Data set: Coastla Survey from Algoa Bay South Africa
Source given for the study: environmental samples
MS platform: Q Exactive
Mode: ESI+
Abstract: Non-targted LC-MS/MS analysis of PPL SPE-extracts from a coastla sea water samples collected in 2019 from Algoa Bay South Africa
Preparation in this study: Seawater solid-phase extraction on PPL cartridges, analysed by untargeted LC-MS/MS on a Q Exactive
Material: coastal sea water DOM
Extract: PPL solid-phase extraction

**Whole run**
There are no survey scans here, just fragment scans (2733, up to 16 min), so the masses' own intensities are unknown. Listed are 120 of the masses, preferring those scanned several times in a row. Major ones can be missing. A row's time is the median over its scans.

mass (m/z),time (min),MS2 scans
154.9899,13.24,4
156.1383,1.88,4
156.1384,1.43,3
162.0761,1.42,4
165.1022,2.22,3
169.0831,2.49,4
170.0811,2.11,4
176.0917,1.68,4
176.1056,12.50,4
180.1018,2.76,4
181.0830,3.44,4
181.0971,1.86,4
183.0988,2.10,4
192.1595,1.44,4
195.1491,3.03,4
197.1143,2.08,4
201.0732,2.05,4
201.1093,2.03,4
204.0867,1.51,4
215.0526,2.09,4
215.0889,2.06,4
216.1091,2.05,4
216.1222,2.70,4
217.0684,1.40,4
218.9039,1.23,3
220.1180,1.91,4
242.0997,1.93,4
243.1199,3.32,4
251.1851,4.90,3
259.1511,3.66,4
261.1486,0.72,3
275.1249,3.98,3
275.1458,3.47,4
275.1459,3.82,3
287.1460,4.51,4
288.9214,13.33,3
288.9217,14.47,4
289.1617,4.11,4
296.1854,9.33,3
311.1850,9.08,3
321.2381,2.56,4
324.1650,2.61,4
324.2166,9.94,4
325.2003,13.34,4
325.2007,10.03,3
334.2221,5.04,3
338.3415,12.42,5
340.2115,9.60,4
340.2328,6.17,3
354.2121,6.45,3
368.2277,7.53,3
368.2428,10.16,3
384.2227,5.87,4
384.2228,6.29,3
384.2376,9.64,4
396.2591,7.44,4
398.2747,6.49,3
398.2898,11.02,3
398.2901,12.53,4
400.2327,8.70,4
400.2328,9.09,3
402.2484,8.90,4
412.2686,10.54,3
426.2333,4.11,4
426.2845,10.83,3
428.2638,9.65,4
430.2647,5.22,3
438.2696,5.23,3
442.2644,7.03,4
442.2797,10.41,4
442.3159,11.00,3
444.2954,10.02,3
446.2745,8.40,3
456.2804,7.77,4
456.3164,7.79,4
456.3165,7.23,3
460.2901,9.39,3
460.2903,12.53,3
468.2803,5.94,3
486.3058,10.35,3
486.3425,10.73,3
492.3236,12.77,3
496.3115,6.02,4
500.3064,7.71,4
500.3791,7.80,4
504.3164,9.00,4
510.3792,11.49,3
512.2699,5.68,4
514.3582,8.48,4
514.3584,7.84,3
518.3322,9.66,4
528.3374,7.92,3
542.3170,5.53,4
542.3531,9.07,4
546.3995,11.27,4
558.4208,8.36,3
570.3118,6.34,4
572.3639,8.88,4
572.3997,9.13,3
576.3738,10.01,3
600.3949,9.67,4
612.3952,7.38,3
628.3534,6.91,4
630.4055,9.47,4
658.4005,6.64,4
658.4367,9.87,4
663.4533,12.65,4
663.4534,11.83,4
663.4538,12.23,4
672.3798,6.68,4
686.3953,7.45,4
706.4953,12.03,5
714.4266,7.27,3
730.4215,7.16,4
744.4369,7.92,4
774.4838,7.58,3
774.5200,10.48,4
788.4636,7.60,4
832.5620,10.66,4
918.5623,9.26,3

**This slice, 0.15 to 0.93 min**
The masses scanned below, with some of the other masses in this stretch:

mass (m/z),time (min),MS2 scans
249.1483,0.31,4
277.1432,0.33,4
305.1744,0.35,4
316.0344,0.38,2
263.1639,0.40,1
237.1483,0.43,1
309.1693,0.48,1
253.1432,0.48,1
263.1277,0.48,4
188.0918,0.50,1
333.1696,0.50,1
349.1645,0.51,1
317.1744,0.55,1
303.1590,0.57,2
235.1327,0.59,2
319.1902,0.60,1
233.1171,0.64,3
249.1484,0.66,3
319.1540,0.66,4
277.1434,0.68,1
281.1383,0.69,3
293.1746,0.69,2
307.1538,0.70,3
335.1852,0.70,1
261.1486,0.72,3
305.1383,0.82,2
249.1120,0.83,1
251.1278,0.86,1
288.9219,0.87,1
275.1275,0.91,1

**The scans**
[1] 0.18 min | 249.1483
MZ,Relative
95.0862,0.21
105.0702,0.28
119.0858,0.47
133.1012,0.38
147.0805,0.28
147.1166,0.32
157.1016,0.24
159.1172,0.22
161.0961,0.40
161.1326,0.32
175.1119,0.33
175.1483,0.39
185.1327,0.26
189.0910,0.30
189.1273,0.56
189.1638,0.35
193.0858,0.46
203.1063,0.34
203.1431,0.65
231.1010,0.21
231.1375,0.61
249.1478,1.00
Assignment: Ion formula C15H21O3+; adduct and structure open. Estimated probability 1.00.
Assigned peaks: 95.0862: C7H11+ (loss of C8H10O3) | 105.0702: C8H9+ (loss of C7H12O3) | 119.0858: C9H11+ (loss of C6H10O3) | 133.1012: C10H13+ (loss of C5H8O3) | 147.0805: C10H11O+ (loss of C5H10O2) | 147.1166: C11H15+ (loss of C4H6O3) | 157.1016: C12H13+ (loss of C3H8O3) | 159.1172: C12H15+ (loss of C3H6O3) | 161.0961: C11H13O+ (loss of C4H8O2) | 161.1326: C12H17+ (loss of C3H4O3) | 175.1119: C12H15O+ (loss of C3H6O2) | 175.1483: C13H19+ (loss of C2H2O3) | 185.1327: C14H17+ (loss of CH2O2 + H2O) | 189.0910: C12H13O2+ (loss of C3H8O) | 189.1273: C13H17O+ (loss of C2H4O2) | 193.0858: C11H13O3+ (loss of C4H8) | 203.1063: C13H15O2+ (loss of C2H6O) | 203.1431: C14H19O+ (loss of CH2O2) | 231.1375: C15H19O2+ (loss of H2O) | 249.1478: C15H21O3+ precursor

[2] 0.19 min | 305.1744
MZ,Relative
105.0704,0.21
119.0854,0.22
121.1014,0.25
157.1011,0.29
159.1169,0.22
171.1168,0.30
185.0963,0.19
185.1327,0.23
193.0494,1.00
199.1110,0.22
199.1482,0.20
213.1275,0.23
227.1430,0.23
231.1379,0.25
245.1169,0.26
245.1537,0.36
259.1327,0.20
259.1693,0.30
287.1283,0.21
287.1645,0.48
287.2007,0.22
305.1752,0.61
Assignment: Ion formula C18H25O4+; adduct and structure open. Estimated probability 1.00.
Assigned peaks: 105.0704: C8H9+ | 119.0854: C9H11+ (loss of C9H14O4) | 121.1014: C9H13+ (loss of C9H12O4) | 157.1011: C12H13+ (loss of C6H12O4) | 159.1169: C12H15+ (loss of C6H10O4) | 171.1168: C13H15+ (loss of C5H10O4) | 185.0963: C13H13O+ (loss of C5H12O3) | 185.1327: C14H17+ (loss of C4H8O4) | 193.0494: C10H9O4+ (loss of C8H16) | 199.1110: C14H15O+ (loss of C4H10O3) | 199.1482: C15H19+ (loss of C3H6O4) | 213.1275: C15H17O+ (loss of C3H8O3) | 227.1430: C16H19O+ (loss of C2H6O3) | 231.1379: C15H19O2+ (loss of C3H6O2) | 245.1169: C15H17O3+ (loss of C3H8O) | 245.1537: C16H21O2+ (loss of C2H4O2) | 259.1327: C16H19O3+ (loss of C2H6O) | 259.1693: C17H23O2+ (loss of CH2O2) | 287.1645: C18H23O3+ (loss of H2O) | 305.1752: C18H25O4+ precursor

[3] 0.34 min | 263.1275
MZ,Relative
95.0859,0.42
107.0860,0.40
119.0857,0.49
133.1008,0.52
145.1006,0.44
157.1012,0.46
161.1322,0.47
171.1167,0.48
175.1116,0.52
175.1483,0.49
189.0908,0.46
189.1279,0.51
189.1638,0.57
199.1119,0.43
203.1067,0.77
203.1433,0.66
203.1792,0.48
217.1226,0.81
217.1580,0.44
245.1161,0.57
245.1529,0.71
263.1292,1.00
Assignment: Ion formula C15H19O4+; adduct and structure open. Estimated probability 1.00.
Assigned peaks: 95.0859: C7H11+ (loss of C8H8O4) | 107.0860: C8H11+ (loss of C7H8O4) | 119.0857: C9H11+ (loss of C6H8O4) | 133.1008: C10H13+ (loss of C5H6O4) | 145.1006: C11H13+ (loss of C4H6O4) | 157.1012: C12H13+ (loss of C3H6O4) | 161.1322: C12H17+ (loss of C3H2O4) | 171.1167: C13H15+ (loss of C2H4O4) | 175.1116: C12H15O+ (loss of C3H4O3) | 175.1483: C13H19+ (loss of C2O4) | 189.0908: C12H13O2+ (loss of C3H6O2) | 189.1279: C13H17O+ (loss of C2H2O3) | 199.1119: C14H15O+ (loss of CH2O2 + H2O) | 203.1067: C13H15O2+ (loss of C2H4O2) | 217.1226: C14H17O2+ (loss of CH2O2) | 263.1292: C15H19O4+ precursor

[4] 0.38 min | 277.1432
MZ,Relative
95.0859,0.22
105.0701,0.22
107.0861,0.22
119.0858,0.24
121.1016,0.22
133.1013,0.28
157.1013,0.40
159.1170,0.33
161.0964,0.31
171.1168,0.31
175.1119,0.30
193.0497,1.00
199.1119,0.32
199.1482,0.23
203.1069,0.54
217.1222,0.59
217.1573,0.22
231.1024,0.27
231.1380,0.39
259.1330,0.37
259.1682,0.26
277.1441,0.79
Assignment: Ion formula C16H21O4+; adduct and structure open. Estimated probability 0.99.
Assigned peaks: 95.0859: C7H11+ (loss of C9H10O4) | 105.0701: C8H9+ (loss of C8H12O4) | 107.0861: C8H11+ (loss of C8H10O4) | 119.0858: C9H11+ (loss of C7H10O4) | 121.1016: C9H13+ (loss of C7H8O4) | 133.1013: C10H13+ (loss of C6H8O4) | 157.1013: C12H13+ (loss of C4H8O4) | 159.1170: C12H15+ (loss of C4H6O4) | 161.0964: C11H13O+ (loss of C5H8O3) | 171.1168: C13H15+ (loss of C3H6O4) | 175.1119: C12H15O+ (loss of C4H6O3) | 193.0497: C10H9O4+ (loss of C6H12) | 199.1119: C14H15O+ (loss of C2H6O3) | 199.1482: C15H19+ (loss of CH2O4) | 203.1069: C13H15O2+ (loss of C3H6O2) | 217.1222: C14H17O2+ (loss of C2H4O2) | 231.1024: C14H15O3+ (loss of C2H6O) | 231.1380: C15H19O2+ (loss of CH2O2) | 259.1330: C16H19O3+ (loss of H2O) | 277.1441: C16H21O4+ precursor

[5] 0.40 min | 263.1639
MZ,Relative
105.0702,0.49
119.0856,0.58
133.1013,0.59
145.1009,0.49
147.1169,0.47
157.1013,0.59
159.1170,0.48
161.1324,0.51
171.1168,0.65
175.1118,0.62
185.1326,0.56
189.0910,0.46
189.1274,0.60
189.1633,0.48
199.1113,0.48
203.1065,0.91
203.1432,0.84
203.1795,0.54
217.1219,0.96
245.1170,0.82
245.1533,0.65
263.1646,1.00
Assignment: Ion formula C16H23O3+; adduct and structure open. Estimated probability 1.00.
Assigned peaks: 105.0702: C8H9+ (loss of C8H14O3) | 119.0856: C9H11+ (loss of C7H12O3) | 133.1013: C10H13+ (loss of C6H10O3) | 145.1009: C11H13+ (loss of C5H10O3) | 147.1169: C11H15+ (loss of C5H8O3) | 157.1013: C12H13+ (loss of C4H10O3) | 159.1170: C12H15+ (loss of C4H8O3) | 161.1324: C12H17+ (loss of C4H6O3) | 171.1168: C13H15+ (loss of C3H8O3) | 175.1118: C12H15O+ (loss of C4H8O2) | 185.1326: C14H17+ (loss of C2H6O3) | 189.0910: C12H13O2+ (loss of C4H10O) | 189.1274: C13H17O+ (loss of C3H6O2) | 189.1633: C14H21+ (loss of C2H2O3) | 199.1113: C14H15O+ | 203.1065: C13H15O2+ (loss of C3H8O) | 203.1432: C14H19O+ (loss of C2H4O2) | 217.1219: C14H17O2+ (loss of C2H6O) | 245.1533: C16H21O2+ (loss of H2O) | 263.1646: C16H23O3+ precursor

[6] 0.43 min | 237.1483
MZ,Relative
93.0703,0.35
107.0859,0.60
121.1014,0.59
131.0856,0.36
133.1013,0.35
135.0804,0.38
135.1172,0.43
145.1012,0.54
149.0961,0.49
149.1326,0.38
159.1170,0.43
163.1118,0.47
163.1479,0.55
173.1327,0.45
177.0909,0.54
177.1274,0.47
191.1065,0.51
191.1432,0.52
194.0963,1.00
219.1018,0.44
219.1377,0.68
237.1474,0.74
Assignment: C14H21O3+; most likely C14H20O3 as [M+H]+. No structure assigned. Estimated probability 0.78.
Assigned peaks: 93.0703: C7H9+ (loss of C7H12O3) | 107.0859: C8H11+ (loss of C6H10O3) | 121.1014: C9H13+ (loss of C5H8O3) | 131.0856: C10H11+ (loss of C4H10O3) | 133.1013: C10H13+ (loss of C4H8O3) | 135.0804: C9H11O+ (loss of C5H10O2) | 135.1172: C10H15+ (loss of C4H6O3) | 145.1012: C11H13+ (loss of C3H8O3) | 149.0961: C10H13O+ (loss of C4H8O2) | 149.1326: C11H17+ (loss of C3H4O3) | 159.1170: C12H15+ (loss of C2H6O3) | 163.1118: C11H15O+ (loss of C3H6O2) | 163.1479: C12H19+ (loss of C2H2O3) | 173.1327: C13H17+ (loss of CH2O2 + H2O) | 177.0909: C11H13O2+ (loss of C3H8O) | 177.1274: C12H17O+ (loss of C2H4O2) | 191.1065: C12H15O2+ (loss of C2H6O) | 191.1432: C13H19O+ (loss of CH2O2) | 219.1377: C14H19O2+ (loss of H2O) | 237.1474: C14H21O3+ precursor

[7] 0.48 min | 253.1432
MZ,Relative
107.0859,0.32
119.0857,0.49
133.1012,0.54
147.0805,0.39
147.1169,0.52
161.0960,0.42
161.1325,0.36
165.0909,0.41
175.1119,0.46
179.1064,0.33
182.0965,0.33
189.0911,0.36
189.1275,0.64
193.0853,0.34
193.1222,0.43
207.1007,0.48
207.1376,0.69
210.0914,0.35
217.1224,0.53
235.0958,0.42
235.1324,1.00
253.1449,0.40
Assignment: C14H21O4+; most likely C14H20O4 as [M+H]+. No structure assigned. Estimated probability 0.92.
Assigned peaks: 107.0859: C8H11+ (loss of C6H10O4) | 119.0857: C9H11+ (loss of C5H10O4) | 133.1012: C10H13+ (loss of C4H8O4) | 147.0805: C10H11O+ (loss of C4H10O3) | 147.1169: C11H15+ (loss of C3H6O4) | 161.0960: C11H13O+ (loss of C3H8O3) | 161.1325: C12H17+ (loss of C2H4O4) | 165.0909: C10H13O2+ (loss of C4H8O2) | 175.1119: C12H15O+ (loss of C2H6O3) | 179.1064: C11H15O2+ (loss of C3H6O2) | 189.0911: C12H13O2+ | 189.1275: C13H17O+ (loss of CH2O2 + H2O) | 193.0853: C11H13O3+ (loss of C3H8O) | 193.1222: C12H17O2+ (loss of C2H4O2) | 207.1007: C12H15O3+ (loss of C2H6O) | 207.1376: C13H19O2+ (loss of CH2O2) | 217.1224: C14H17O2+ (loss of 2 H2O) | 235.1324: C14H19O3+ (loss of H2O) | 253.1449: C14H21O4+ precursor

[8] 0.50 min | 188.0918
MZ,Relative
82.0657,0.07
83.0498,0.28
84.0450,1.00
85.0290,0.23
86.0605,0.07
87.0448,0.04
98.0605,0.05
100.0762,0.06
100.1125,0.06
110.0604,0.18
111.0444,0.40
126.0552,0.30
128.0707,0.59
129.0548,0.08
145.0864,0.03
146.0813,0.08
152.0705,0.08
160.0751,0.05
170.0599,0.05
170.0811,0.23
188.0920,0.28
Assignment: Ion formula C8H14NO4+; adduct and structure open. Estimated probability 1.00. Likely class: Organooxygen compounds.
Assigned peaks: 82.0657: C5H8N+ (loss of C3H6O4) | 83.0498: C5H7O+ (loss of C3H7NO3) | 84.0450: C4H6NO+ (loss of C4H8O3) | 85.0290: C4H5O2+ (loss of C4H9NO2) | 86.0605: C4H8NO+ (loss of C4H6O3) | 87.0448: C4H7O2+ (loss of C4H7NO2) | 98.0605: C5H8NO+ (loss of C3H6O3) | 100.0762: C5H10NO+ (loss of C3H4O3) | 100.1125: C6H14N+ (loss of C2O4) | 110.0604: C6H8NO+ (loss of C2H6O3) | 111.0444: C6H7O2+ (loss of C2H7NO2) | 126.0552: C6H8NO2+ (loss of C2H6O2) | 128.0707: C6H10NO2+ (loss of C2H4O2) | 129.0548: C6H9O3+ (loss of C2H5NO) | 146.0813: C6H12NO3+ (loss of C2H2O) | 152.0705: C8H10NO2+ (loss of 2 H2O) | 170.0811: C8H12NO3+ (loss of H2O) | 188.0920: C8H14NO4+ precursor

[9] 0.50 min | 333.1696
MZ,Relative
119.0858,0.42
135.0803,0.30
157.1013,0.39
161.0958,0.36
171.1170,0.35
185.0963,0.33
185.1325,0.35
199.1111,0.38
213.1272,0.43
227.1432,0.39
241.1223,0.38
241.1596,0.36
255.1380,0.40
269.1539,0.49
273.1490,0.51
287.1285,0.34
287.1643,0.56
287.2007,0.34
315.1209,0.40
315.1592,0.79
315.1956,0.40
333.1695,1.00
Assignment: Ion formula C19H25O5+; adduct and structure open. Estimated probability 1.00.
Assigned peaks: 119.0858: C9H11+ | 135.0803: C9H11O+ (loss of C10H14O4) | 157.1013: C12H13+ (loss of C7H12O5) | 161.0958: C11H13O+ (loss of C8H12O4) | 171.1170: C13H15+ (loss of C6H10O5) | 185.0963: C13H13O+ (loss of C6H12O4) | 185.1325: C14H17+ (loss of C5H8O5) | 199.1111: C14H15O+ (loss of C5H10O4) | 213.1272: C15H17O+ (loss of C4H8O4) | 227.1432: C16H19O+ (loss of C3H6O4) | 241.1223: C16H17O2+ (loss of C3H8O3) | 241.1596: C17H21O+ (loss of C2H4O4) | 255.1380: C17H19O2+ (loss of C2H6O3) | 269.1539: C18H21O2+ (loss of CH2O2 + H2O) | 273.1490: C17H21O3+ (loss of C2H4O2) | 287.1285: C17H19O4+ (loss of C2H6O) | 287.1643: C18H23O3+ (loss of CH2O2) | 315.1592: C19H23O4+ (loss of H2O) | 333.1695: C19H25O5+ precursor

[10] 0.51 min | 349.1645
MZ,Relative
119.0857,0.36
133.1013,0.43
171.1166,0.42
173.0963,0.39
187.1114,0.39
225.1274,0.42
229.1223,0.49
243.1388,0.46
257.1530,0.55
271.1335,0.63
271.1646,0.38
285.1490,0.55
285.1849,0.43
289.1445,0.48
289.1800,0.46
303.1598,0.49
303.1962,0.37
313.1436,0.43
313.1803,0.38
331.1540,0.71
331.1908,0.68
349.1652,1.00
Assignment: Ion formula C19H25O6+; adduct and structure open. Estimated probability 1.00.
Assigned peaks: 119.0857: C9H11+ | 133.1013: C10H13+ | 171.1166: C13H15+ (loss of C6H10O6) | 173.0963: C12H13O+ (loss of C7H12O5) | 187.1114: C13H15O+ (loss of C6H10O5) | 225.1274: C16H17O+ (loss of C3H8O5) | 229.1223: C15H17O2+ (loss of C4H8O4) | 243.1388: C16H19O2+ (loss of C3H6O4) | 257.1530: C17H21O2+ (loss of C2H4O4) | 271.1335: C17H19O3+ (loss of C2H6O3) | 285.1490: C18H21O3+ (loss of CH2O2 + H2O) | 303.1598: C18H23O4+ (loss of CH2O2) | 313.1436: C19H21O4+ (loss of 2 H2O) | 331.1540: C19H23O5+ (loss of H2O) | 349.1652: C19H25O6+ precursor

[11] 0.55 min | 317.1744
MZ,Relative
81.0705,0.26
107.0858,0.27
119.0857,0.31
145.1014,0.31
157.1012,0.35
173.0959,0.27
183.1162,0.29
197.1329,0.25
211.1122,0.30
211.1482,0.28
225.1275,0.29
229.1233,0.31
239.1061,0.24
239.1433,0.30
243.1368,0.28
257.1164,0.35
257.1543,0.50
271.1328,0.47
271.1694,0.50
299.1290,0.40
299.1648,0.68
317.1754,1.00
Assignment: C19H25O4+; most likely C19H24O4 as [M+H]+. No structure assigned. Estimated probability 0.74.
Assigned peaks: 81.0705: C6H9+ | 107.0858: C8H11+ | 119.0857: C9H11+ (loss of C10H14O4) | 145.1014: C11H13+ (loss of C8H12O4) | 157.1012: C12H13+ (loss of C7H12O4) | 173.0959: C12H13O+ (loss of C7H12O3) | 183.1162: C14H15+ (loss of C5H10O4) | 197.1329: C15H17+ (loss of C4H8O4) | 211.1122: C15H15O+ (loss of C4H10O3) | 211.1482: C16H19+ (loss of C3H6O4) | 225.1275: C16H17O+ (loss of C3H8O3) | 229.1233: C15H17O2+ (loss of C4H8O2) | 239.1061: C16H15O2+ | 239.1433: C17H19O+ (loss of C2H6O3) | 257.1164: C16H17O3+ (loss of C3H8O) | 257.1543: C17H21O2+ (loss of C2H4O2) | 271.1328: C17H19O3+ (loss of C2H6O) | 271.1694: C18H23O2+ (loss of CH2O2) | 299.1648: C19H23O3+ (loss of H2O) | 317.1754: C19H25O4+ precursor

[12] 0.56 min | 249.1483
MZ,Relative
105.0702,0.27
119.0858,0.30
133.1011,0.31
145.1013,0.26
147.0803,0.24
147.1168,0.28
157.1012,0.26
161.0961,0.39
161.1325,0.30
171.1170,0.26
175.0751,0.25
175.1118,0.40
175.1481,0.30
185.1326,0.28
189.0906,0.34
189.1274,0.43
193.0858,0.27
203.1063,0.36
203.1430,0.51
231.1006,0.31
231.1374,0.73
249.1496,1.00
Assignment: C15H21O3+; most likely C15H20O3 as [M+H]+. No structure assigned. Estimated probability 0.80. Likely class: Prenol lipids.
Assigned peaks: 105.0702: C8H9+ (loss of C7H12O3) | 119.0858: C9H11+ (loss of C6H10O3) | 133.1011: C10H13+ (loss of C5H8O3) | 145.1013: C11H13+ (loss of C4H8O3) | 147.0803: C10H11O+ (loss of C5H10O2) | 147.1168: C11H15+ (loss of C4H6O3) | 157.1012: C12H13+ (loss of C3H8O3) | 161.0961: C11H13O+ (loss of C4H8O2) | 161.1325: C12H17+ (loss of C3H4O3) | 171.1170: C13H15+ (loss of C2H6O3) | 175.0751: C11H11O2+ (loss of C4H10O) | 175.1118: C12H15O+ (loss of C3H6O2) | 175.1481: C13H19+ (loss of C2H2O3) | 185.1326: C14H17+ (loss of CH2O2 + H2O) | 189.0906: C12H13O2+ (loss of C3H8O) | 189.1274: C13H17O+ (loss of C2H4O2) | 193.0858: C11H13O3+ (loss of C4H8) | 203.1063: C13H15O2+ (loss of C2H6O) | 203.1430: C14H19O+ (loss of CH2O2) | 231.1374: C15H19O2+ (loss of H2O) | 249.1496: C15H21O3+ precursor

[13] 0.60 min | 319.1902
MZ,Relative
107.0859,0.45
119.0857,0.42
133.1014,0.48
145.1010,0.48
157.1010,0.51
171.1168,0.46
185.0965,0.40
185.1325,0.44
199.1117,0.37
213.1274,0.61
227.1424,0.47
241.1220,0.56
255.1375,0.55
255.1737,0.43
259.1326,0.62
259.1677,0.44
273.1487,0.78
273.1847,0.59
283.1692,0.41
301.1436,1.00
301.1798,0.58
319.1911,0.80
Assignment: Ion formula C19H27O4+; adduct and structure open. Estimated probability 1.00.
Assigned peaks: 107.0859: C8H11+ | 119.0857: C9H11+ | 133.1014: C10H13+ (loss of C9H14O4) | 145.1010: C11H13+ (loss of C8H14O4) | 157.1010: C12H13+ (loss of C7H14O4) | 171.1168: C13H15+ (loss of C6H12O4) | 185.0965: C13H13O+ (loss of C6H14O3) | 185.1325: C14H17+ (loss of C5H10O4) | 199.1117: C14H15O+ (loss of C5H12O3) | 213.1274: C15H17O+ (loss of C4H10O3) | 227.1424: C16H19O+ (loss of C3H8O3) | 241.1220: C16H17O2+ | 255.1375: C17H19O2+ | 255.1737: C18H23O+ (loss of CH2O2 + H2O) | 259.1326: C16H19O3+ (loss of C3H8O) | 273.1487: C17H21O3+ (loss of C2H6O) | 273.1847: C18H25O2+ (loss of CH2O2) | 283.1692: C19H23O2+ (loss of 2 H2O) | 301.1798: C19H25O3+ (loss of H2O) | 319.1911: C19H27O4+ precursor

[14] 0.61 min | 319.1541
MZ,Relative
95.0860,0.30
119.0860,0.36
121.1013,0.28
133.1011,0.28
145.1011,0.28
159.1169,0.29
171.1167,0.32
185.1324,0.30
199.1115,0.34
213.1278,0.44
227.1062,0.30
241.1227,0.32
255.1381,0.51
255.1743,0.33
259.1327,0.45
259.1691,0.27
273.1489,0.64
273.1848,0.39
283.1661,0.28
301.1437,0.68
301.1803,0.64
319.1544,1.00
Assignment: Ion formula C18H23O5+; adduct and structure open. Estimated probability 1.00.
Assigned peaks: 95.0860: C7H11+ | 119.0860: C9H11+ | 121.1013: C9H13+ (loss of C9H10O5) | 133.1011: C10H13+ (loss of C8H10O5) | 145.1011: C11H13+ (loss of C7H10O5) | 159.1169: C12H15+ (loss of C6H8O5) | 171.1167: C13H15+ (loss of C5H8O5) | 185.1324: C14H17+ (loss of C4H6O5) | 199.1115: C14H15O+ (loss of C4H8O4) | 213.1278: C15H17O+ (loss of C3H6O4) | 227.1062: C15H15O2+ (loss of C3H8O3) | 241.1227: C16H17O2+ (loss of C2H6O3) | 255.1381: C17H19O2+ (loss of CH2O2 + H2O) | 259.1327: C16H19O3+ (loss of C2H4O2) | 273.1489: C17H21O3+ (loss of CH2O2) | 301.1437: C18H21O4+ (loss of H2O) | 319.1544: C18H23O5+ precursor

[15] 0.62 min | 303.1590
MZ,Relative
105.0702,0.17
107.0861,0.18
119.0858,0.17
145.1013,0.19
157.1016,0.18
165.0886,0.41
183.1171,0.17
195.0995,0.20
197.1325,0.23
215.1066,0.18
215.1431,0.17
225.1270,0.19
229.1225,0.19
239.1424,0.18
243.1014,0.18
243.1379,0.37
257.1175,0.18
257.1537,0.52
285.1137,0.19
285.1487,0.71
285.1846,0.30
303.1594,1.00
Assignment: Ion formula C18H23O4+; adduct and structure open. Estimated probability 1.00.
Assigned peaks: 105.0702: C8H9+ (loss of C10H14O4) | 107.0861: C8H11+ (loss of C10H12O4) | 119.0858: C9H11+ (loss of C9H12O4) | 145.1013: C11H13+ (loss of C7H10O4) | 157.1016: C12H13+ (loss of C6H10O4) | 183.1171: C14H15+ (loss of C4H8O4) | 197.1325: C15H17+ (loss of C3H6O4) | 215.1066: C14H15O2+ (loss of C4H8O2) | 215.1431: C15H19O+ (loss of C3H4O3) | 225.1270: C16H17O+ (loss of C2H6O3) | 229.1225: C15H17O2+ (loss of C3H6O2) | 239.1424: C17H19O+ (loss of CH2O2 + H2O) | 243.1014: C15H15O3+ (loss of C3H8O) | 243.1379: C16H19O2+ (loss of C2H4O2) | 257.1175: C16H17O3+ (loss of C2H6O) | 257.1537: C17H21O2+ (loss of CH2O2) | 285.1487: C18H21O3+ (loss of H2O) | 303.1594: C18H23O4+ precursor

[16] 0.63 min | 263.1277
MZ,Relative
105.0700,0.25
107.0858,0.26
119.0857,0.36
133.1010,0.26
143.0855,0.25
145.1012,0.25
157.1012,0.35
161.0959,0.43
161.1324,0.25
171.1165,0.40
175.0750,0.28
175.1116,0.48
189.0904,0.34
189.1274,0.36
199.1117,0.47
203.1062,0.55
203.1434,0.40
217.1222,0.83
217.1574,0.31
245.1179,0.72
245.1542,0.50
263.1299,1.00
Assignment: [M+H]+ of C15H18O4; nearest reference CC1C(=O)OC2C3=C(CO)C(=O)C=CC3(C)CCC12, or a close isomer. Alternative with the same formula: Psilostachyin B (C=C1C(=O)OC2C1CCC(C)=C1CCC(=O)OC12C).
Assigned peaks: 105.0700: C8H9+ (loss of C7H10O4) | 107.0858: C8H11+ (loss of C7H8O4) | 119.0857: C9H11+ (loss of C6H8O4) | 133.1010: C10H13+ (loss of C5H6O4) | 143.0855: C11H11+ (loss of C4H8O4) | 145.1012: C11H13+ (loss of C4H6O4) | 157.1012: C12H13+ (loss of C3H6O4) | 161.0959: C11H13O+ (loss of C4H6O3) | 161.1324: C12H17+ (loss of C3H2O4) | 171.1165: C13H15+ (loss of C2H4O4) | 175.0750: C11H11O2+ (loss of C4H8O2) | 175.1116: C12H15O+ (loss of C3H4O3) | 189.0904: C12H13O2+ (loss of C3H6O2) | 189.1274: C13H17O+ (loss of C2H2O3) | 199.1117: C14H15O+ (loss of CH2O2 + H2O) | 203.1062: C13H15O2+ (loss of C2H4O2) | 217.1222: C14H17O2+ (loss of CH2O2) | 245.1179: C15H17O3+ (loss of H2O) | 263.1299: C15H19O4+ precursor

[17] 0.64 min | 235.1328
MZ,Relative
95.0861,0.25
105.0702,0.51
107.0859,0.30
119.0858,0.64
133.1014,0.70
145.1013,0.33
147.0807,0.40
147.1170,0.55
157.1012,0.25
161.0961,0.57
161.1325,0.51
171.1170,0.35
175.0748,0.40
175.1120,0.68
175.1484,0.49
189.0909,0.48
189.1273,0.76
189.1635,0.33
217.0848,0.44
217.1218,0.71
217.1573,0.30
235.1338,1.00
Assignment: Ion formula C14H19O3+; adduct and structure open. Estimated probability 1.00.
Assigned peaks: 95.0861: C7H11+ (loss of C7H8O3) | 105.0702: C8H9+ (loss of C6H10O3) | 107.0859: C8H11+ (loss of C6H8O3) | 119.0858: C9H11+ (loss of C5H8O3) | 133.1014: C10H13+ (loss of C4H6O3) | 145.1013: C11H13+ (loss of C3H6O3) | 147.0807: C10H11O+ (loss of C4H8O2) | 147.1170: C11H15+ (loss of C3H4O3) | 157.1012: C12H13+ (loss of C2H6O3) | 161.0961: C11H13O+ (loss of C3H6O2) | 161.1325: C12H17+ (loss of C2H2O3) | 171.1170: C13H15+ (loss of CH2O2 + H2O) | 175.0748: C11H11O2+ (loss of C3H8O) | 175.1120: C12H15O+ (loss of C2H4O2) | 189.0909: C12H13O2+ (loss of C2H6O) | 189.1273: C13H17O+ (loss of CH2O2) | 217.1218: C14H17O2+ (loss of H2O) | 235.1338: C14H19O3+ precursor

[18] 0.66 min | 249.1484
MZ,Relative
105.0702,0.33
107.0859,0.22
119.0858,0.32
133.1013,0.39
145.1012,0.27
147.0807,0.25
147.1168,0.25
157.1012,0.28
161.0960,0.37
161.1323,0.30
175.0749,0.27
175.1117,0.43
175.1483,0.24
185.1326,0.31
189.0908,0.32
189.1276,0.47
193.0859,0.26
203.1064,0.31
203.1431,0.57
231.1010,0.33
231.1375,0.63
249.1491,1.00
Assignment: C15H21O3+; most likely C15H20O3 as [M+H]+. No structure assigned. Estimated probability 0.80. Likely class: Prenol lipids.
Assigned peaks: 105.0702: C8H9+ (loss of C7H12O3) | 107.0859: C8H11+ (loss of C7H10O3) | 119.0858: C9H11+ (loss of C6H10O3) | 133.1013: C10H13+ (loss of C5H8O3) | 145.1012: C11H13+ (loss of C4H8O3) | 147.0807: C10H11O+ (loss of C5H10O2) | 147.1168: C11H15+ (loss of C4H6O3) | 157.1012: C12H13+ (loss of C3H8O3) | 161.0960: C11H13O+ (loss of C4H8O2) | 161.1323: C12H17+ (loss of C3H4O3) | 175.0749: C11H11O2+ (loss of C4H10O) | 175.1117: C12H15O+ (loss of C3H6O2) | 175.1483: C13H19+ (loss of C2H2O3) | 185.1326: C14H17+ (loss of CH2O2 + H2O) | 189.0908: C12H13O2+ (loss of C3H8O) | 189.1276: C13H17O+ (loss of C2H4O2) | 193.0859: C11H13O3+ (loss of C4H8) | 203.1064: C13H15O2+ (loss of C2H6O) | 203.1431: C14H19O+ (loss of CH2O2) | 231.1375: C15H19O2+ (loss of H2O) | 249.1491: C15H21O3+ precursor

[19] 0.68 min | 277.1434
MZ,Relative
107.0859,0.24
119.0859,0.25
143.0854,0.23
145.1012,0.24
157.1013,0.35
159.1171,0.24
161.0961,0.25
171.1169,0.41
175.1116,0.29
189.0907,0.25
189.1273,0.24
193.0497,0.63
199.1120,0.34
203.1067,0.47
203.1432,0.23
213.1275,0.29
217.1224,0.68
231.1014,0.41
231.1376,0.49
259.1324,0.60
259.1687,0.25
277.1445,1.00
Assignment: Ion formula C16H21O4+; adduct and structure open. Estimated probability 1.00.
Assigned peaks: 107.0859: C8H11+ (loss of C8H10O4) | 119.0859: C9H11+ (loss of C7H10O4) | 143.0854: C11H11+ (loss of C5H10O4) | 145.1012: C11H13+ (loss of C5H8O4) | 157.1013: C12H13+ (loss of C4H8O4) | 159.1171: C12H15+ (loss of C4H6O4) | 161.0961: C11H13O+ (loss of C5H8O3) | 171.1169: C13H15+ (loss of C3H6O4) | 175.1116: C12H15O+ (loss of C4H6O3) | 189.0907: C12H13O2+ (loss of C4H8O2) | 189.1273: C13H17O+ (loss of C3H4O3) | 193.0497: C10H9O4+ (loss of C6H12) | 199.1120: C14H15O+ (loss of C2H6O3) | 203.1067: C13H15O2+ (loss of C3H6O2) | 203.1432: C14H19O+ (loss of C2H2O3) | 213.1275: C15H17O+ (loss of CH2O2 + H2O) | 217.1224: C14H17O2+ (loss of C2H4O2) | 231.1014: C14H15O3+ (loss of C2H6O) | 231.1376: C15H19O2+ (loss of CH2O2) | 259.1324: C16H19O3+ (loss of H2O) | 277.1445: C16H21O4+ precursor

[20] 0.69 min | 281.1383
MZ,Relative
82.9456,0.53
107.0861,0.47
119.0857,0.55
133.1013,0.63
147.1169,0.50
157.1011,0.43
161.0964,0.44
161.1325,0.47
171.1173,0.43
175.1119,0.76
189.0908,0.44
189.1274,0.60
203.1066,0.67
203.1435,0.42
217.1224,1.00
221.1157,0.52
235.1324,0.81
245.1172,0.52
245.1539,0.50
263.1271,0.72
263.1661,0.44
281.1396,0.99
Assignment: C15H21O5+; most likely C15H20O5 as [M+H]+. No structure assigned. Estimated probability 0.90.
Assigned peaks: 107.0861: C8H11+ (loss of C7H10O5) | 119.0857: C9H11+ (loss of C6H10O5) | 133.1013: C10H13+ (loss of C5H8O5) | 147.1169: C11H15+ (loss of C4H6O5) | 157.1011: C12H13+ (loss of C3H8O5) | 161.0964: C11H13O+ (loss of C4H8O4) | 161.1325: C12H17+ (loss of C3H4O5) | 171.1173: C13H15+ (loss of C2H6O5) | 175.1119: C12H15O+ (loss of C3H6O4) | 189.0908: C12H13O2+ (loss of C3H8O3) | 189.1274: C13H17O+ (loss of C2H4O4) | 203.1066: C13H15O2+ (loss of C2H6O3) | 203.1435: C14H19O+ (loss of CH2O4) | 217.1224: C14H17O2+ (loss of CH2O2 + H2O) | 235.1324: C14H19O3+ (loss of CH2O2) | 245.1172: C15H17O3+ (loss of 2 H2O) | 263.1271: C15H19O4+ (loss of H2O) | 281.1396: C15H21O5+ precursor

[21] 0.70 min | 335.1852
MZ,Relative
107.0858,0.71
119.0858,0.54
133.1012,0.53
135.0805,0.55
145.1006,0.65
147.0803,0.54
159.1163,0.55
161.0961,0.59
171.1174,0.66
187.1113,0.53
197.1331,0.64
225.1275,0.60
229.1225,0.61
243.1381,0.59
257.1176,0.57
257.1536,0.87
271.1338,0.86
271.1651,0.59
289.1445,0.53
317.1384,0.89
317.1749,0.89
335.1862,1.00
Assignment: Ion formula C19H27O5+; adduct and structure open. Estimated probability 1.00.
Assigned peaks: 107.0858: C8H11+ | 119.0858: C9H11+ | 133.1012: C10H13+ | 135.0805: C9H11O+ | 145.1006: C11H13+ (loss of C8H14O5) | 147.0803: C10H11O+ (loss of C9H16O4) | 159.1163: C12H15+ (loss of C7H12O5) | 161.0961: C11H13O+ (loss of C8H14O4) | 171.1174: C13H15+ (loss of C6H12O5) | 187.1113: C13H15O+ (loss of C6H12O4) | 197.1331: C15H17+ (loss of C4H10O5) | 225.1275: C16H17O+ | 229.1225: C15H17O2+ (loss of C4H10O3) | 243.1381: C16H19O2+ (loss of C3H8O3) | 257.1176: C16H17O3+ | 257.1536: C17H21O2+ (loss of C2H6O3) | 271.1338: C17H19O3+ | 289.1445: C17H21O4+ (loss of C2H6O) | 317.1749: C19H25O4+ (loss of H2O) | 335.1862: C19H27O5+ precursor

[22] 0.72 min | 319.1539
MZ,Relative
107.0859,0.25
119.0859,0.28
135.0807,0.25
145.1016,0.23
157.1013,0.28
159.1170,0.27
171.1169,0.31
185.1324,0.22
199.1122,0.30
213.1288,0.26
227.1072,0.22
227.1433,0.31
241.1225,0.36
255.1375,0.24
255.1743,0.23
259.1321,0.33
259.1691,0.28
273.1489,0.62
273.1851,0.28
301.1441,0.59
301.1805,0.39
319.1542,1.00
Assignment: Ion formula C18H23O5+; adduct and structure open. Estimated probability 1.00.
Assigned peaks: 107.0859: C8H11+ | 119.0859: C9H11+ | 135.0807: C9H11O+ (loss of C9H12O4) | 145.1016: C11H13+ (loss of C7H10O5) | 157.1013: C12H13+ (loss of C6H10O5) | 159.1170: C12H15+ (loss of C6H8O5) | 171.1169: C13H15+ (loss of C5H8O5) | 185.1324: C14H17+ (loss of C4H6O5) | 199.1122: C14H15O+ (loss of C4H8O4) | 227.1072: C15H15O2+ (loss of C3H8O3) | 227.1433: C16H19O+ (loss of C2H4O4) | 241.1225: C16H17O2+ (loss of C2H6O3) | 255.1375: C17H19O2+ (loss of CH2O2 + H2O) | 259.1321: C16H19O3+ (loss of C2H4O2) | 273.1489: C17H21O3+ (loss of CH2O2) | 301.1441: C18H21O4+ (loss of H2O) | 319.1542: C18H23O5+ precursor

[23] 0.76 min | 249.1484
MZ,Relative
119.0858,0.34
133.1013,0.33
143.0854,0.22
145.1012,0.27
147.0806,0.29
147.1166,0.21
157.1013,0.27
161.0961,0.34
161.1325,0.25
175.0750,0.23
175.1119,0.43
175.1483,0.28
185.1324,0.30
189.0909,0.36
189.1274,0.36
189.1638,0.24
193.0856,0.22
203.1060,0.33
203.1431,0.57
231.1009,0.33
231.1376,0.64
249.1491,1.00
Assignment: Ion formula C15H21O3+; adduct and structure open. Estimated probability 1.00.
Assigned peaks: 119.0858: C9H11+ (loss of C6H10O3) | 133.1013: C10H13+ (loss of C5H8O3) | 143.0854: C11H11+ (loss of C4H10O3) | 145.1012: C11H13+ (loss of C4H8O3) | 147.0806: C10H11O+ (loss of C5H10O2) | 147.1166: C11H15+ (loss of C4H6O3) | 157.1013: C12H13+ (loss of C3H8O3) | 161.0961: C11H13O+ (loss of C4H8O2) | 161.1325: C12H17+ (loss of C3H4O3) | 175.0750: C11H11O2+ (loss of C4H10O) | 175.1119: C12H15O+ (loss of C3H6O2) | 175.1483: C13H19+ (loss of C2H2O3) | 185.1324: C14H17+ (loss of CH2O2 + H2O) | 189.0909: C12H13O2+ (loss of C3H8O) | 189.1274: C13H17O+ (loss of C2H4O2) | 193.0856: C11H13O3+ (loss of C4H8) | 203.1060: C13H15O2+ (loss of C2H6O) | 203.1431: C14H19O+ (loss of CH2O2) | 231.1376: C15H19O2+ (loss of H2O) | 249.1491: C15H21O3+ precursor

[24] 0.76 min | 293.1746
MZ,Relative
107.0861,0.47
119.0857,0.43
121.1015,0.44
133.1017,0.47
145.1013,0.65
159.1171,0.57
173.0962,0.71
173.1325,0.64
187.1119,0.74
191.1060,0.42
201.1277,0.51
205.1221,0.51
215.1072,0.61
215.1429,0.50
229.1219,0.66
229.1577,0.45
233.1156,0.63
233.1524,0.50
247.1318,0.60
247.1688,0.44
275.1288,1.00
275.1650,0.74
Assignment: Ion formula C17H25O4+; adduct and structure open. Estimated probability 1.00.
Assigned peaks: 107.0861: C8H11+ (loss of C9H14O4) | 119.0857: C9H11+ (loss of C8H14O4) | 121.1015: C9H13+ (loss of C8H12O4) | 133.1017: C10H13+ (loss of C7H12O4) | 145.1013: C11H13+ (loss of C6H12O4) | 159.1171: C12H15+ (loss of C5H10O4) | 173.0962: C12H13O+ (loss of C5H12O3) | 173.1325: C13H17+ (loss of C4H8O4) | 187.1119: C13H15O+ (loss of C4H10O3) | 191.1060: C12H15O2+ (loss of C5H10O2) | 201.1277: C14H17O+ (loss of C3H8O3) | 205.1221: C13H17O2+ (loss of C4H8O2) | 215.1072: C14H15O2+ | 215.1429: C15H19O+ (loss of C2H6O3) | 229.1219: C15H17O2+ | 247.1688: C16H23O2+ (loss of CH2O2) | 275.1650: C17H23O3+ (loss of H2O)

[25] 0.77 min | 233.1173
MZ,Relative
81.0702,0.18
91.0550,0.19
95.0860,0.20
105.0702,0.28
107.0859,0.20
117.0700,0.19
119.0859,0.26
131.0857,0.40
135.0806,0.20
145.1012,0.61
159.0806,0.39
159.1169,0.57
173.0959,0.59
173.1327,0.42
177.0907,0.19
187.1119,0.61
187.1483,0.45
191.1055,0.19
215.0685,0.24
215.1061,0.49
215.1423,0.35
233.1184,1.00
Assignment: Ion formula C14H17O3+; adduct and structure open. Estimated probability 1.00.
Assigned peaks: 81.0702: C6H9+ (loss of C8H8O3) | 91.0550: C7H7+ (loss of C7H10O3) | 95.0860: C7H11+ (loss of C7H6O3) | 105.0702: C8H9+ (loss of C6H8O3) | 107.0859: C8H11+ (loss of C6H6O3) | 117.0700: C9H9+ (loss of C5H8O3) | 119.0859: C9H11+ (loss of C5H6O3) | 131.0857: C10H11+ (loss of C4H6O3) | 135.0806: C9H11O+ (loss of C5H6O2) | 145.1012: C11H13+ (loss of C3H4O3) | 159.0806: C11H11O+ (loss of C3H6O2) | 159.1169: C12H15+ (loss of C2H2O3) | 173.0959: C12H13O+ (loss of C2H4O2) | 177.0907: C11H13O2+ (loss of C3H4O) | 187.1119: C13H15O+ (loss of CH2O2) | 215.1061: C14H15O2+ (loss of H2O) | 233.1184: C14H17O3+ precursor

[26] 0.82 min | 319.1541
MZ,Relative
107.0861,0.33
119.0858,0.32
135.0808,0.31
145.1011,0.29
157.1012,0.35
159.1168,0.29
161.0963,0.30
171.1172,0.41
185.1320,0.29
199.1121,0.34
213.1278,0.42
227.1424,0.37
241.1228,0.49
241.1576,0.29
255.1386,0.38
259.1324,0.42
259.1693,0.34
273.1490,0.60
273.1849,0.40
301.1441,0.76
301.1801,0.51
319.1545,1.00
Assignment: Ion formula C18H23O5+; adduct and structure open. Estimated probability 0.98.
Assigned peaks: 107.0861: C8H11+ | 119.0858: C9H11+ | 135.0808: C9H11O+ (loss of C9H12O4) | 145.1011: C11H13+ (loss of C7H10O5) | 157.1012: C12H13+ (loss of C6H10O5) | 159.1168: C12H15+ (loss of C6H8O5) | 161.0963: C11H13O+ (loss of C7H10O4) | 171.1172: C13H15+ (loss of C5H8O5) | 185.1320: C14H17+ (loss of C4H6O5) | 199.1121: C14H15O+ (loss of C4H8O4) | 213.1278: C15H17O+ (loss of C3H6O4) | 227.1424: C16H19O+ (loss of C2H4O4) | 241.1228: C16H17O2+ (loss of C2H6O3) | 255.1386: C17H19O2+ (loss of CH2O2 + H2O) | 259.1324: C16H19O3+ (loss of C2H4O2) | 273.1490: C17H21O3+ (loss of CH2O2) | 301.1441: C18H21O4+ (loss of H2O) | 319.1545: C18H23O5+ precursor
Ranked candidates for C18H22O5 [M+H]+: Laurycolactone A, CC1=CC(=O)C2(C)C1CC(=O)C1(C)C3C(=O)OC(C3C)C(O)C21 (7%) | 3-hydroxy-5,17-dioxo-4,5-secoestra-2,10-diene-3-oic acid, CC12CCC3C(=CC=C(O)C(=O)O)C(=O)CCC3C1CCC2=O (3%) | something else (90%)

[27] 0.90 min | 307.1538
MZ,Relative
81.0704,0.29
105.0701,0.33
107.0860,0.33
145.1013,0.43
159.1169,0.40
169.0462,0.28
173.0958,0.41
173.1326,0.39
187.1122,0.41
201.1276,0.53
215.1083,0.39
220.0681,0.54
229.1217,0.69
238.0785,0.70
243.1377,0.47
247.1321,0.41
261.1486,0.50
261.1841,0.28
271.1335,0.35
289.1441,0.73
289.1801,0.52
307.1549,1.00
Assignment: Ion formula C17H23O5+; adduct and structure open. Estimated probability 1.00.
Assigned peaks: 81.0704: C6H9+ | 105.0701: C8H9+ | 107.0860: C8H11+ | 145.1013: C11H13+ (loss of C6H10O5) | 159.1169: C12H15+ (loss of C5H8O5) | 173.0958: C12H13O+ (loss of C5H10O4) | 173.1326: C13H17+ (loss of C4H6O5) | 187.1122: C13H15O+ (loss of C4H8O4) | 201.1276: C14H17O+ (loss of C3H6O4) | 229.1217: C15H17O2+ (loss of C2H6O3) | 243.1377: C16H19O2+ (loss of CH2O2 + H2O) | 247.1321: C15H19O3+ (loss of C2H4O2) | 261.1486: C16H21O3+ (loss of CH2O2) | 271.1335: C17H19O3+ (loss of 2 H2O) | 289.1441: C17H21O4+ (loss of H2O) | 307.1549: C17H23O5+ precursor

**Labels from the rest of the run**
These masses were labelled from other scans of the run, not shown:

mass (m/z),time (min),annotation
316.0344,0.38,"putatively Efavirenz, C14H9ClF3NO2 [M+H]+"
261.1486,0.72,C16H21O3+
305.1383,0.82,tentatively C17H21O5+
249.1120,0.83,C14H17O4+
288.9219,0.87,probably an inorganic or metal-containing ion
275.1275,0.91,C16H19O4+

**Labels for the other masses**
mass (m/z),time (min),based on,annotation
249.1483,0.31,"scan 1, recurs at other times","C15H21O3+ (perhaps background, or a peak's tail)"
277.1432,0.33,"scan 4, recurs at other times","C16H21O4+ (perhaps background, or a peak's tail)"
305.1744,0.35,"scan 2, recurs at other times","C18H25O4+ (perhaps background, or a peak's tail)"
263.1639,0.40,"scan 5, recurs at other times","C16H23O3+ (perhaps background, or a peak's tail)"
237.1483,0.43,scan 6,probably C14H20O3 [M+H]+
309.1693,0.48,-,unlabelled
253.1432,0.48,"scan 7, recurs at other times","probably C14H20O4 [M+H]+ (perhaps background, or a peak's tail)"
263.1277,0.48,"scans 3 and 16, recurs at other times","tentatively CC1C(=O)OC2C3=C(CO)C(=O)C=CC3(C)CCC12 or an isomer, C15H18O4 [M+H]+ (perhaps background, or a peak's tail)"
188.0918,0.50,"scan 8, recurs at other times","C8H14NO4+ (perhaps background, or a peak's tail)"
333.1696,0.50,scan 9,C19H25O5+
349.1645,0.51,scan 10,C19H25O6+
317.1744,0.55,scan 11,probably C19H24O4 [M+H]+
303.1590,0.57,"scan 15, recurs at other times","C18H23O4+ (perhaps background, or a peak's tail)"
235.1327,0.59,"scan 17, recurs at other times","C14H19O3+ (perhaps background, or a peak's tail)"
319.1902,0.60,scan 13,C19H27O4+
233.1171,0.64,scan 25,C14H17O3+
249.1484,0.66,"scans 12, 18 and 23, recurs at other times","probably C15H20O3 [M+H]+ (perhaps background, or a peak's tail)"
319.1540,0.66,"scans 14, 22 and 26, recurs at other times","C18H23O5+ (perhaps background, or a peak's tail)"
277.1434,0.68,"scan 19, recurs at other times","C16H21O4+ (perhaps background, or a peak's tail)"
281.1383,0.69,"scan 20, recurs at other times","probably C15H20O5 [M+H]+ (perhaps background, or a peak's tail)"
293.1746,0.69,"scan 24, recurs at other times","C17H25O4+ (perhaps background, or a peak's tail)"
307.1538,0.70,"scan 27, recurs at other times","C17H23O5+ (perhaps background, or a peak's tail)"
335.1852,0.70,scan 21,C19H27O5+
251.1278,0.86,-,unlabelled